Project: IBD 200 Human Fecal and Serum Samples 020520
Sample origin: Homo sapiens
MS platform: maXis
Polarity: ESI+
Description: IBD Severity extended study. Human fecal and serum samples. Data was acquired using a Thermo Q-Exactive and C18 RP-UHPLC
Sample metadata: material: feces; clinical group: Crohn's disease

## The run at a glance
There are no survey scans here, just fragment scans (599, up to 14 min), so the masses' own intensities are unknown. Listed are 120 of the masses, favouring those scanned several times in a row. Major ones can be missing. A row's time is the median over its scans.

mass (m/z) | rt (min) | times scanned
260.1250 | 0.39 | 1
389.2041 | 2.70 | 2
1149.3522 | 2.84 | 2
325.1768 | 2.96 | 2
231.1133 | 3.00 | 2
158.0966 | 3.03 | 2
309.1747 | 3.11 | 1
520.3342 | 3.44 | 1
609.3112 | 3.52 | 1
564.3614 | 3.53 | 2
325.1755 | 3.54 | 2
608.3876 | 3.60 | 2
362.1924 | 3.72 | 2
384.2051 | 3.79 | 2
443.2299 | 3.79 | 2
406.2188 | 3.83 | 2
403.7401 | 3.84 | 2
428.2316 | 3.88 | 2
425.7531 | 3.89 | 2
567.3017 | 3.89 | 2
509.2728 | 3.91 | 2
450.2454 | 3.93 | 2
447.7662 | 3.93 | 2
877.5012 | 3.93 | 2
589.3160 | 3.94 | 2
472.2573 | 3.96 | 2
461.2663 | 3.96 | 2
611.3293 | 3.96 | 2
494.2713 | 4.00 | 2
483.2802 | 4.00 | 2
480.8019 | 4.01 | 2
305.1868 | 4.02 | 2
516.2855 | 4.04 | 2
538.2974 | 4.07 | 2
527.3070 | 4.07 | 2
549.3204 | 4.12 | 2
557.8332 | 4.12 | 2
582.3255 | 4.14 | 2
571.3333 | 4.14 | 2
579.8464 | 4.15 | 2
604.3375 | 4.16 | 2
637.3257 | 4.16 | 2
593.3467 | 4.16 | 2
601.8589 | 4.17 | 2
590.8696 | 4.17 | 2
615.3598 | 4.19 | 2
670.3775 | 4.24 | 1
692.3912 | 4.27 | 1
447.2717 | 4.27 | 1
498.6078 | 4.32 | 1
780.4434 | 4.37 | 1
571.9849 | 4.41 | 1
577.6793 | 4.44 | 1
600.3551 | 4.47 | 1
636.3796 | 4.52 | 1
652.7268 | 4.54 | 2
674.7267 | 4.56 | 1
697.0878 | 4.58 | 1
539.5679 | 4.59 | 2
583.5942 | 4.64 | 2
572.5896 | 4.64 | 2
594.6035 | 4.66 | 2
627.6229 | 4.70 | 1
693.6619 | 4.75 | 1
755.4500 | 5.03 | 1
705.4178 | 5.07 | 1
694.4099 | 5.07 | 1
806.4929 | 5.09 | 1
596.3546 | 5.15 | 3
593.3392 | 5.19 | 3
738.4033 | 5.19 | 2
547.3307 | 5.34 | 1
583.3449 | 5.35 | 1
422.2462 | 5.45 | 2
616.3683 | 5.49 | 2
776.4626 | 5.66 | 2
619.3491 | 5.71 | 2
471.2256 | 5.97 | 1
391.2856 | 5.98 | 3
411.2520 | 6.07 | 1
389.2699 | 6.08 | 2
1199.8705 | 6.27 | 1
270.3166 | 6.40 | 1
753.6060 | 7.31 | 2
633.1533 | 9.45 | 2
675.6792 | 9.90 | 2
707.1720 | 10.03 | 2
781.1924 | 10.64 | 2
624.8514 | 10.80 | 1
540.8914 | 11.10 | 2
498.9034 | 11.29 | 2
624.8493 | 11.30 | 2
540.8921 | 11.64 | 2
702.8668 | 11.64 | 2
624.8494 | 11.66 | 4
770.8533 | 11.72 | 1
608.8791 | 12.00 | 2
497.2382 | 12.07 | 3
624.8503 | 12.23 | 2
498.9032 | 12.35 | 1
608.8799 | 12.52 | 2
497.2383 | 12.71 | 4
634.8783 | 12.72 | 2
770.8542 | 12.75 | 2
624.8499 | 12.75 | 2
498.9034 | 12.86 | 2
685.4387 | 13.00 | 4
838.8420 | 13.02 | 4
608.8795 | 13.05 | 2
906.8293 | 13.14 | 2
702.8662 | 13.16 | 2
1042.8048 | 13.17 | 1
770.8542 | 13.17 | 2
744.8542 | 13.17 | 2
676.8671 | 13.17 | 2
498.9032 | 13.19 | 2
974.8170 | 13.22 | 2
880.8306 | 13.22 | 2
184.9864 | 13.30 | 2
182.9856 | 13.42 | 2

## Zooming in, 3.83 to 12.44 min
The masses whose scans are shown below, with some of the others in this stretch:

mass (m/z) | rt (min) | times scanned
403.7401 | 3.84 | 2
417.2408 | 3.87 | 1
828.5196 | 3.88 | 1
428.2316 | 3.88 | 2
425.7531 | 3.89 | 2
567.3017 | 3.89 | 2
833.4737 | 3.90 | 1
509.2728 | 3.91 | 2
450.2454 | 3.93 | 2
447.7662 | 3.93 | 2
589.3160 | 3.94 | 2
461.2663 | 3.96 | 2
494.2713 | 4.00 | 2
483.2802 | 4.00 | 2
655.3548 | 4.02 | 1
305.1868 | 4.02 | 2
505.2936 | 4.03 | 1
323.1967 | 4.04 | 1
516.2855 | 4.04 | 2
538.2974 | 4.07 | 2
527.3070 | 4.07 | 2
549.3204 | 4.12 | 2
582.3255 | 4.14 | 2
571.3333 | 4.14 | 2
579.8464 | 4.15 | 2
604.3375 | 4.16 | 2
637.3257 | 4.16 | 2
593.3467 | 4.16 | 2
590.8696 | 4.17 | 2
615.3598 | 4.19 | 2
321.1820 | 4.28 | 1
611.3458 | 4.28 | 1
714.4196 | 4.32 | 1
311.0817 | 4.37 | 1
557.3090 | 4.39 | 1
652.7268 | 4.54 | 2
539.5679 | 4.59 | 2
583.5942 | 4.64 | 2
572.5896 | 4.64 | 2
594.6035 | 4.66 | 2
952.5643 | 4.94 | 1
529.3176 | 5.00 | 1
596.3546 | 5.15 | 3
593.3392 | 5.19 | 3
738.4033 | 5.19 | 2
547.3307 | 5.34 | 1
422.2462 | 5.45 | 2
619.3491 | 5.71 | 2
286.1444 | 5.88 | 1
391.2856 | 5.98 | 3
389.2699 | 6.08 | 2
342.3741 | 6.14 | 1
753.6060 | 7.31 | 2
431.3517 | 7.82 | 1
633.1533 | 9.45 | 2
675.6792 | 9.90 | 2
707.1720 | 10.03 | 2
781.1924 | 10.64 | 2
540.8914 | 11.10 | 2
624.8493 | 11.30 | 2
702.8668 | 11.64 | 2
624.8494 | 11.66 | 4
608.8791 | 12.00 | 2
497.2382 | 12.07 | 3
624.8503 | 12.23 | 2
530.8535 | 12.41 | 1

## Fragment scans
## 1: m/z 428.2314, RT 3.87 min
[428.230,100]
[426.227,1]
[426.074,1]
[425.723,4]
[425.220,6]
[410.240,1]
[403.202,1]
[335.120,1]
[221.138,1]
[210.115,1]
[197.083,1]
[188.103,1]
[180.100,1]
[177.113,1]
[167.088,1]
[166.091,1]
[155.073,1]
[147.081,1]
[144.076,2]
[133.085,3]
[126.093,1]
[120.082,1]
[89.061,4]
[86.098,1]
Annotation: Ion formula probably C22H30N5O4+. A better scan would help confirm this.
Peak formulas, by exact mass: 120.082 C8H10N+ | 126.093 C7H12NO+ | 147.081 C10H11O+
Ranked candidates for C22H29N5O4 [M+H]+: CCN(CCCN(CC)c1nc(N)c2cc(OC)c(OC)cc2n1)C(=O)c1ccco1 33% | something else 67%

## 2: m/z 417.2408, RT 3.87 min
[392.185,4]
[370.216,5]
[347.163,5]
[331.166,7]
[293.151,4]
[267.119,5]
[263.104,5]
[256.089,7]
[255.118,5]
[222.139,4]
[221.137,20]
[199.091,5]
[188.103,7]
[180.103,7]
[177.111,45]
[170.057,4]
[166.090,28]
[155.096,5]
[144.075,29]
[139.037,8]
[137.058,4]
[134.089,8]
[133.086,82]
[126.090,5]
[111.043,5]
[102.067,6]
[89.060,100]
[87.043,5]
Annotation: Probably not a sample metabolite as such: magnesium adduct ion, MgC13H37N4O9+.

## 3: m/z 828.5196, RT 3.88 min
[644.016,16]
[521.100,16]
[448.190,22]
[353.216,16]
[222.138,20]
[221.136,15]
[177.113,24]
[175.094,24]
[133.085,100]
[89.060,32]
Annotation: [M+NH4]+ of C36H74O19; best candidate, uncertain: OCCOCCOCCOCCOCCOCCOCCOCCOCCOCCOCCOCCOCCOCCOCCOCCOCCOCCO.
Peak formulas, by exact mass: 89.060 C4H9O2+ | 133.085 C6H13O3+ | 221.136 C10H21O5+ | 353.216 C16H33O8+
Ranked candidates for C36H74O19 [M+NH4]+: OCCOCCOCCOCCOCCOCCOCCOCCOCCOCCOCCOCCOCCOCCOCCOCCOCCOCCO 67% | something else 33%

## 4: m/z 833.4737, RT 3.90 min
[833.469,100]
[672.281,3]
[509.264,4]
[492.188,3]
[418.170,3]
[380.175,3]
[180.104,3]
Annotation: Elutes with scan 3, and the two masses fit one molecule, C36H74O19, as [M+NH4]+ there and [M+Na]+ here. The ion is then C36H74NaO19+.

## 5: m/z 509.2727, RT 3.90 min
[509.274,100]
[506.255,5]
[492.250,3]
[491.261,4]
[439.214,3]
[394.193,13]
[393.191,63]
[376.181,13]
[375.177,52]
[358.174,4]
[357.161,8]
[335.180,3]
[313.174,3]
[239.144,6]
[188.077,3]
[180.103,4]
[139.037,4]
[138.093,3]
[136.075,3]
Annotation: Ion formula probably C25H42NaO9+.
Peak formulas, by exact mass: 239.144 C17H19O+ | 313.174 C18H26NaO3+ | 335.180 C17H28NaO5+ | 375.177 C19H28NaO6+ | 393.191 C19H30NaO7+ | 491.261 C25H40NaO8+ | 509.274 C25H42NaO9+ precursor
Ranked candidates for C25H42O9 [M+Na]+: CCC(C)(C)C(=O)OC1CC(C)(O)C(O)C2=CC(O)C(C)C(CCC(O)CC(O)CC(=O)O)C21 21% | something else 79%

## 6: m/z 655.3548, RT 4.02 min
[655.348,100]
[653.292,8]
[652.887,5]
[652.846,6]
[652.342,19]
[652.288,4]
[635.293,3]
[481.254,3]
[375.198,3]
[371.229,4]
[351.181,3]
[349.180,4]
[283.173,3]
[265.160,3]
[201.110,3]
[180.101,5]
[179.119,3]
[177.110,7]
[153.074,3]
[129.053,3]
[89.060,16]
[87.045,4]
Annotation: Ion formula probably C28H56NaO15+. A better scan would help confirm this.

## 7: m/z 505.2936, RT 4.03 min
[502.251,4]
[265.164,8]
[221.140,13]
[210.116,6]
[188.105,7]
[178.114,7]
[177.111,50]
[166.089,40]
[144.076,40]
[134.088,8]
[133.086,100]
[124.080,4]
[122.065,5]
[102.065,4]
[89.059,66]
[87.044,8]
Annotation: Ion formula probably C21H45O13+.
Peak formulas, by exact mass: 87.044 C4H7O2+ | 89.059 C4H9O2+ | 133.086 C6H13O3+ | 221.140 C10H21O5+ | 265.164 C12H25O6+

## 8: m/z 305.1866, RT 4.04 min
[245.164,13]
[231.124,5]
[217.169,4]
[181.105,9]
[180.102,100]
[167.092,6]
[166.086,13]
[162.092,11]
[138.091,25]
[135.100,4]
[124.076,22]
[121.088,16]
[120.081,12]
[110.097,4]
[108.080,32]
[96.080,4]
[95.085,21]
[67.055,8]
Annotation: Ion formula C17H25N2O3+; adduct and structure open.
Peak formulas, by exact mass: 67.055 C5H7+ | 95.085 C7H11+ | 96.080 C6H10N+ | 108.080 C7H10N+ | 110.097 C7H12N+ | 120.081 C8H10N+ | 135.100 C6H15O3+ | 138.091 C8H12NO+ | 162.092 C10H12NO+ | 180.102 C10H14NO2+ | 217.169 C14H21N2+ | 245.164 C15H21N2O+

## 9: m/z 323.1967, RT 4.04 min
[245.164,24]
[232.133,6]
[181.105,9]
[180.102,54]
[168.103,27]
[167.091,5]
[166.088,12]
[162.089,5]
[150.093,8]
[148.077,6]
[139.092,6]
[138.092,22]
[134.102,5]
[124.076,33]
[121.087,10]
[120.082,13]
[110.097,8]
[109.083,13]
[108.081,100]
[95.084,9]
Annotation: Ion formula C17H27N2O4+; adduct and structure open. Another ion of the same compound would help confirm this.
Peak formulas, by exact mass: 95.084 C7H11+ | 108.081 C7H10N+ | 110.097 C7H12N+ | 120.082 C8H10N+ | 121.087 C5H13O3+ | 138.092 C8H12NO+ | 148.077 C9H10NO+ | 150.093 C9H12NO+ | 162.089 C10H12NO+ | 168.103 C9H14NO2+ | 180.102 C10H14NO2+ | 232.133 C14H18NO2+ | 245.164 C15H21N2O+

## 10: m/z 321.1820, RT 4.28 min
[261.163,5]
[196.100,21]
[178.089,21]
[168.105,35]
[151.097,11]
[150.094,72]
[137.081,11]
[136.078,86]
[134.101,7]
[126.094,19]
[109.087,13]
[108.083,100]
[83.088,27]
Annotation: Ion formula C17H25N2O4+; adduct and structure open. A better scan would help confirm this. Some main peaks are unassigned, so the spectrum may be mixed.

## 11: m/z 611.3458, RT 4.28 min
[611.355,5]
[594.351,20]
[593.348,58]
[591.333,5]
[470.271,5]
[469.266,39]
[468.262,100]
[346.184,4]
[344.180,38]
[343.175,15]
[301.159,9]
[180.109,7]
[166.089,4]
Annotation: Likely formula C33H46N4O7 ([M+H]+, ion C33H47N4O7+). Class: Tetrapyrroles and derivatives. A better scan would help confirm this.
Peak formulas, by exact mass: 301.159 C22H21O+ | 344.180 C15H26N3O6+ | 468.262 C30H34N3O2+
Ranked candidates for C33H46N4O7 [M+H]+: CCC1C(C=C2NC(Cc3[nH]c(CC4NC(=O)C(C(C)O)=C4C)c(C)c3CCC(=O)O)=C(CCC(=O)O)C2C)NC(=O)C1C 5% | CC=C1C(O)NC(Cc2[nH]c(C=c3[nH]c(=C(O)C4NC(=O)C(C)C4CC)c(C)c3CCC(=O)O)c(CCC(=O)O)c2C)C1C 5% | something else 90%

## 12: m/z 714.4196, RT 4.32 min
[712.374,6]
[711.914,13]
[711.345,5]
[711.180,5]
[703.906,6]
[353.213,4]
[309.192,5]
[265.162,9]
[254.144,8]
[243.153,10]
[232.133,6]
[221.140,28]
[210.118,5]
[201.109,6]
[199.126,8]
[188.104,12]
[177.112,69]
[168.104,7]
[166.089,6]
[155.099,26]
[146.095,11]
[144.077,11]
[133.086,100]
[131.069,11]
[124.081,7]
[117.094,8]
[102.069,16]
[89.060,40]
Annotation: Ion formula probably C36H56N7O8+. Another ion of the same compound would help confirm this.
Peak formulas, by exact mass: 146.095 C10H12N+ | 201.109 C6H13N6O2+ | 210.118 C5H16N5O4+ | 243.153 C9H19N6O2+ | 254.144 C7H20N5O5+

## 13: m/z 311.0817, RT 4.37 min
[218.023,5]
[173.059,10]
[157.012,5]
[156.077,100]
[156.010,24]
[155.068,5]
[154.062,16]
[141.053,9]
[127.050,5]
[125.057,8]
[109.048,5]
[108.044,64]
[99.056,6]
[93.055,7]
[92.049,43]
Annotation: [M+H]+ of C12H14N4O4S, probably Sulfadimethoxine, COc1cc(NS(=O)(=O)c2ccc(N)cc2)nc(OC)n1. Class: Benzene and substituted derivatives.
Peak formulas, by exact mass: 92.049 C6H6N+ from *c1ccc(N)cc1 | 99.056 C4H7N2O+ | 108.044 C6H6NO+ | 125.057 C2H9N2O4+ | 127.050 C5H7N2O2+ | 141.053 C7H9O3+ | 156.010 C6H6NO2S+ from *S(=O)(=O)c1ccc(N)cc1 | 156.077 C6H10N3O2+ from *Nc1cc(OC)nc(OC)n1 | 218.023 C6H8N3O4S+ from *S(=O)(=O)Nc1cc(OC)nc(OC)n1
Ranked candidates for C12H14N4O4S [M+H]+: Sulfadimethoxine, COc1cc(NS(=O)(=O)c2ccc(N)cc2)nc(OC)n1 77% | sulphamoprine, COc1cc(OC)nc(NS(=O)(=O)c2ccc(N)cc2)n1 9% | Sulfadoxine, COc1ncnc(NS(=O)(=O)c2ccc(N)cc2)c1OC 5% | something else 9%

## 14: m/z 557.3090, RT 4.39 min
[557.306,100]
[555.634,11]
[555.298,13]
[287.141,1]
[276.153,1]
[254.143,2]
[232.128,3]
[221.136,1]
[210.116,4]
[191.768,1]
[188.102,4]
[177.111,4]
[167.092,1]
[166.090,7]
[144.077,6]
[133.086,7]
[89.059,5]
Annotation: Ion formula probably C30H46NaO8+.

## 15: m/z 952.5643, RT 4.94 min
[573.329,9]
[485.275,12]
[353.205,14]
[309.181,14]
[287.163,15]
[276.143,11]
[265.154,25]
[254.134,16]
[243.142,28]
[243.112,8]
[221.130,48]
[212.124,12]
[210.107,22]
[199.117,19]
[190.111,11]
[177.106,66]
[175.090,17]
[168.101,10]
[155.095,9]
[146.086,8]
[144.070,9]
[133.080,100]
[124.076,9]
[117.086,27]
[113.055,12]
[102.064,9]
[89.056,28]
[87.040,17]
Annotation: Ion formula probably C52H83KNO12+. Another ion of the same compound would help confirm this. Some main peaks are unassigned, so the spectrum may be mixed.

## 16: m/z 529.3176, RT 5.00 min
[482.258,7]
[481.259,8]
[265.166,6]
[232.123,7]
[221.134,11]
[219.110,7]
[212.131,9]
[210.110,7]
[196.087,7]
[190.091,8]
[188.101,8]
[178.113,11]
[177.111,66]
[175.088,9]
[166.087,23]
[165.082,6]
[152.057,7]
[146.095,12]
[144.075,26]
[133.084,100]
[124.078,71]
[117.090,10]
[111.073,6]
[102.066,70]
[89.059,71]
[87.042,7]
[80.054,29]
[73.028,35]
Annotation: Ion formula probably C24H49O12+.
Peak formulas, by exact mass: 73.028 C3H5O2+ | 89.059 C4H9O2+ | 117.090 C6H13O2+ | 133.084 C6H13O3+ | 221.134 C17H17+ | 265.166 C12H25O6+ | 481.259 C22H41O11+

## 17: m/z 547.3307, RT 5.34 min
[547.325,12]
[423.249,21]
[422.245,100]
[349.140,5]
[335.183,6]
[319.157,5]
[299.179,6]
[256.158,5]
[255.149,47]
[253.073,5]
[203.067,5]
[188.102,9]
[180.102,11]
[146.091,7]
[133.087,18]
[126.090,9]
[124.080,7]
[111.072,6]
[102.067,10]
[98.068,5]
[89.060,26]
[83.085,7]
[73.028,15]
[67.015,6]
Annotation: Ion formula probably C32H43N4O4+. A better scan would help confirm this.
Peak formulas, by exact mass: 73.028 C3H5O2+ | 83.085 C6H11+ | 126.090 C7H12NO+ | 146.091 C5H12N3O2+ | 180.102 C10H14NO2+ | 255.149 C16H19N2O+ | 319.157 C19H19N4O+ | 349.140 C22H21O4+ | 547.325 C32H43N4O4+ precursor

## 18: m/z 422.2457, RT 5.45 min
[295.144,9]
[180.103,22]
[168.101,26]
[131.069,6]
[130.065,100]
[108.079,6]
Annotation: Likely formula C25H31N3O3 ([M+H]+, ion C25H32N3O3+).
Peak formulas, by exact mass: 108.079 C7H10N+ | 130.065 C9H8N+ | 168.101 C9H14NO2+ | 180.103 C10H14NO2+ | 295.144 C18H19N2O2+

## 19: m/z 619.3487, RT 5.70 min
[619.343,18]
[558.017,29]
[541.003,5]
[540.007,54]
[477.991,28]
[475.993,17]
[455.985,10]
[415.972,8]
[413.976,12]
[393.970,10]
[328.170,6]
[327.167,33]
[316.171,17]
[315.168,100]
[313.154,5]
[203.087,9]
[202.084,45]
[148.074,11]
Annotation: [M+Na]+ of C33H48N4O6; best candidate, uncertain: Stercobilinogen, CCC1C(=O)NC(Cc2[nH]c(Cc3[nH]c(CC4NC(=O)C(C)C4CC)c(C)c3CCC(=O)O)c(CCC(=O)O)c2C)C1C. A better scan would help confirm this.
Ranked candidates for C33H48N4O6 [M+Na]+: Stercobilinogen, CCC1C(=O)NC(Cc2[nH]c(Cc3[nH]c(CC4NC(=O)C(C)C4CC)c(C)c3CCC(=O)O)c(CCC(=O)O)c2C)C1C 66% | something else 34%

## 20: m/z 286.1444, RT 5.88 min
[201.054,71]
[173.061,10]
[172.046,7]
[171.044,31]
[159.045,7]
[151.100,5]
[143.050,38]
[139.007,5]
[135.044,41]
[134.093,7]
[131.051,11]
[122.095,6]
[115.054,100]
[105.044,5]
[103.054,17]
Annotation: Ion formula C17H20NO3+; adduct and structure open. Class: Benzodioxoles.
Peak formulas, by exact mass: 103.054 C8H7+ | 115.054 C9H7+ | 122.095 C8H12N+ | 131.051 C9H7O+ | 135.044 C8H7O2+ | 143.050 C10H7O+ | 159.045 C10H7O2+ | 171.044 C11H7O2+ | 173.061 C11H9O2+ | 201.054 C12H9O3+

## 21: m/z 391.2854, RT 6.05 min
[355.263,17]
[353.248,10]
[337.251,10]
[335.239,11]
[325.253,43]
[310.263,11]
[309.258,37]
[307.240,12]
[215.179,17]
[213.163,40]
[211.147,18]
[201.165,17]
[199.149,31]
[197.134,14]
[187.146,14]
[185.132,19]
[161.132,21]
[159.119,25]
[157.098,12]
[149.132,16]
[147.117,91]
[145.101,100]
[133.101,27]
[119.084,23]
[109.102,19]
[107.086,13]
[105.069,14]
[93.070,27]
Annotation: [M+H]+ of C24H38O4; best candidate, uncertain: 12-Ketolithocholic acid, CC(CCC(=O)O)C1CCC2C3CCC4CC(O)CCC4(C)C3CC(=O)C12C. Class: Steroids and steroid derivatives.
Peak formulas, by exact mass: 93.070 C7H9+ | 105.069 C8H9+ | 107.086 C8H11+ | 109.102 C8H13+ | 119.084 C9H11+ | 133.101 C10H13+ | 145.101 C11H13+ | 147.117 C11H15+ | 149.132 C11H17+ | 161.132 C12H17+ | 185.132 C14H17+ | 187.146 C14H19+ | 197.134 C15H17+ | 199.149 C15H19+ | 201.165 C15H21+ | 211.147 C16H19+ | 213.163 C16H21+ | 215.179 C16H23+ | 307.240 C23H31+ | 309.258 C23H33+ | 325.253 C23H33O+ | 337.251 C24H33O+ | 355.263 C24H35O2+
Ranked candidates for C24H38O4 [M+H]+: 12-Ketolithocholic acid, CC(CCC(=O)O)C1CCC2C3CCC4CC(O)CCC4(C)C3CC(=O)C12C 51% | 7beta-Hydroxy-12-oxo-5beta-cholan-24-oic Acid, CC(CCC(=O)O)C1CCC2C3C(O)CC4CCCCC4(C)C3CC(=O)C12C 4% | something else 45%

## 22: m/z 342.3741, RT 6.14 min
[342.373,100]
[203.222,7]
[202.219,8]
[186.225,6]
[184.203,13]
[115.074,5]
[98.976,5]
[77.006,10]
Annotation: Ion formula C22H48NO+; adduct and structure open. A better scan would help confirm this.

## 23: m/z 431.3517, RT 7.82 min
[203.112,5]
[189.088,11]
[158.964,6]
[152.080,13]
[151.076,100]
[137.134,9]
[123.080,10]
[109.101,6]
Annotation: Likely formula C28H46O3 ([M+H]+, ion C28H47O3+). Class: Prenol lipids.
Peak formulas, by exact mass: 109.101 C8H13+ | 123.080 C8H11O+ | 151.076 C9H11O2+
Ranked candidates for C28H46O3 [M+H]+: Cc1c(O)cc2c(c1C)OC(C)(C(=O)CCC(C)CCCC(C)CCCC(C)C)CC2 (in silico) 8% | Cc1c(O)cc2c(c1C)OC(C)(CCCC(C)CCCC(C)CCCC(C)C)CC2=O 4% | something else 88%

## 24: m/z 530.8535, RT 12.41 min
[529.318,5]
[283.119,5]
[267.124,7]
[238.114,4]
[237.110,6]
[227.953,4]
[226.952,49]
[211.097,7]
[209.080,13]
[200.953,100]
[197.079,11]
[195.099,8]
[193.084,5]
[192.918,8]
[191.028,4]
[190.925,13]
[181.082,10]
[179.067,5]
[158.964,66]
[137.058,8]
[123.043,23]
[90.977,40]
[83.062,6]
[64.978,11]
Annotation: Reads as inorganic or metal-containing ion. A better scan would help confirm this.

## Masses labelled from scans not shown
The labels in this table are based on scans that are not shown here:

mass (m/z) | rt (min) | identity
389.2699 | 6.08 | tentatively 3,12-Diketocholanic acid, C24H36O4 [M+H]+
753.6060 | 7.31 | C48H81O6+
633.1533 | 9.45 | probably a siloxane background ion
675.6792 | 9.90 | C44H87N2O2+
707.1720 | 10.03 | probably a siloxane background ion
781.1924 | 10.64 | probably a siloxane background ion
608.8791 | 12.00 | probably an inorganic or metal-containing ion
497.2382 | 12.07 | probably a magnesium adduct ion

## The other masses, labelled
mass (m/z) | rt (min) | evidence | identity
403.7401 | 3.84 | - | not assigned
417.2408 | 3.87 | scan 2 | probably a magnesium adduct ion, in a PEG-type series, so probably a contaminant
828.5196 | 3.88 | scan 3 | tentatively OCCOCCOCCOCCOCCOCCOCCOCCOCCOCCOCCOCCOCCOCCOCCOCCOCCOCCO, C36H74O19 [M+NH4]+, usually a lab contaminant
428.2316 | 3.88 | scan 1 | tentatively C22H30N5O4+
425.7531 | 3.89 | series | likely an ethoxylated polymer, one of a series 44.026 Da apart in neutral mass
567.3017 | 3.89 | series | likely an ethoxylated polymer, one of a series 44.026 Da apart in neutral mass
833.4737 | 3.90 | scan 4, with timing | probably [M+Na]+ of the molecule that gives 828.5196 (C36H74O19), usually a lab contaminant
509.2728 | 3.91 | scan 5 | tentatively C25H42NaO9+
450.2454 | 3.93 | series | likely an ethoxylated polymer, one of a series 44.026 Da apart in neutral mass
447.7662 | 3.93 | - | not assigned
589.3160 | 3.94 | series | likely an ethoxylated polymer, one of a series 44.026 Da apart in neutral mass
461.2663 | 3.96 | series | likely an ethoxylated polymer, one of a series 44.026 Da apart in neutral mass
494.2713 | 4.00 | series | likely an ethoxylated polymer, one of a series 44.026 Da apart in neutral mass
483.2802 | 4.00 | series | likely an ethoxylated polymer, one of a series 44.026 Da apart in neutral mass
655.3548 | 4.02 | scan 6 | tentatively C28H56NaO15+, in a PEG-type series, so probably a contaminant
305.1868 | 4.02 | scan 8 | C17H25N2O3+
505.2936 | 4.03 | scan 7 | tentatively C21H45O13+, in a PEG-type series, so probably a contaminant
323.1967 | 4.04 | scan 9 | probably C17H27N2O4+
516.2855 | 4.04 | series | likely an ethoxylated polymer, one of a series 44.026 Da apart in neutral mass
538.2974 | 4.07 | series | likely an ethoxylated polymer, one of a series 44.026 Da apart in neutral mass
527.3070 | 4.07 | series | likely an ethoxylated polymer, one of a series 44.026 Da apart in neutral mass
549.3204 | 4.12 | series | likely an ethoxylated polymer, one of a series 44.026 Da apart in neutral mass
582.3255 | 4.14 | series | likely an ethoxylated polymer, one of a series 44.026 Da apart in neutral mass
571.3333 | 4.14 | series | likely an ethoxylated polymer, one of a series 44.026 Da apart in neutral mass
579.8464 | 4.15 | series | likely an ethoxylated polymer, one of a series 44.026 Da apart in neutral mass
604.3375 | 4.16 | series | likely an ethoxylated polymer, one of a series 44.026 Da apart in neutral mass
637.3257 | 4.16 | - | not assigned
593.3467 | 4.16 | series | likely an ethoxylated polymer, one of a series 44.026 Da apart in neutral mass
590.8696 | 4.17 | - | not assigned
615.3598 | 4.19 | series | likely an ethoxylated polymer, one of a series 44.026 Da apart in neutral mass
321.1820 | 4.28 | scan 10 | probably C17H25N2O4+ (the spectrum may be mixed)
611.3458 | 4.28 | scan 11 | probably C33H46N4O7 [M+H]+
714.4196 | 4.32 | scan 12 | tentatively C36H56N7O8+
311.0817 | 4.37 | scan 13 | likely Sulfadimethoxine, C12H14N4O4S [M+H]+, often an added standard
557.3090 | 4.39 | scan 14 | tentatively C30H46NaO8+, in a PEG-type series, so probably a contaminant
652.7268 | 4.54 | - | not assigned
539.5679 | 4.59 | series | likely an ethoxylated polymer, one of a series 44.026 Da apart in neutral mass
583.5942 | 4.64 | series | likely an ethoxylated polymer, one of a series 44.026 Da apart in neutral mass
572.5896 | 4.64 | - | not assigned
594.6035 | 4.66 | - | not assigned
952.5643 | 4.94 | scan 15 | tentatively C52H83KNO12+ (the spectrum may be mixed)
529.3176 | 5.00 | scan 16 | tentatively C24H49O12+
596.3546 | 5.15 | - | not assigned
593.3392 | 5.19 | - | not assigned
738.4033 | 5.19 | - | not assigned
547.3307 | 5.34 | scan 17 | tentatively C32H43N4O4+
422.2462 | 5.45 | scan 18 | probably C25H31N3O3 [M+H]+
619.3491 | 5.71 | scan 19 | tentatively Stercobilinogen, C33H48N4O6 [M+Na]+
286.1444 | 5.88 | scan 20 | C17H20NO3+
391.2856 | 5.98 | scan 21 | tentatively 12-Ketolithocholic acid, C24H38O4 [M+H]+
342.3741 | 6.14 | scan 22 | probably C22H48NO+
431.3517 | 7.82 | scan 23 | probably C28H46O3 [M+H]+
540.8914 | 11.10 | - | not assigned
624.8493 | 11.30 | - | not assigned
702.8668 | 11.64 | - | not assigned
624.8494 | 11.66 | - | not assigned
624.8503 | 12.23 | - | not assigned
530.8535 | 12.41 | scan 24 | probably an inorganic or metal-containing ion

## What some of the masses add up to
- At 3.88 min, 2 masses probably come from one molecule, tentatively OCCOCCOCCOCCOCCOCCOCCOCCOCCOCCOCCOCCOCCOCCOCCOCCOCCOCCO (C36H74O19), usually a lab contaminant: 828.5196 [M+NH4]+ and 833.4737 [M+Na]+.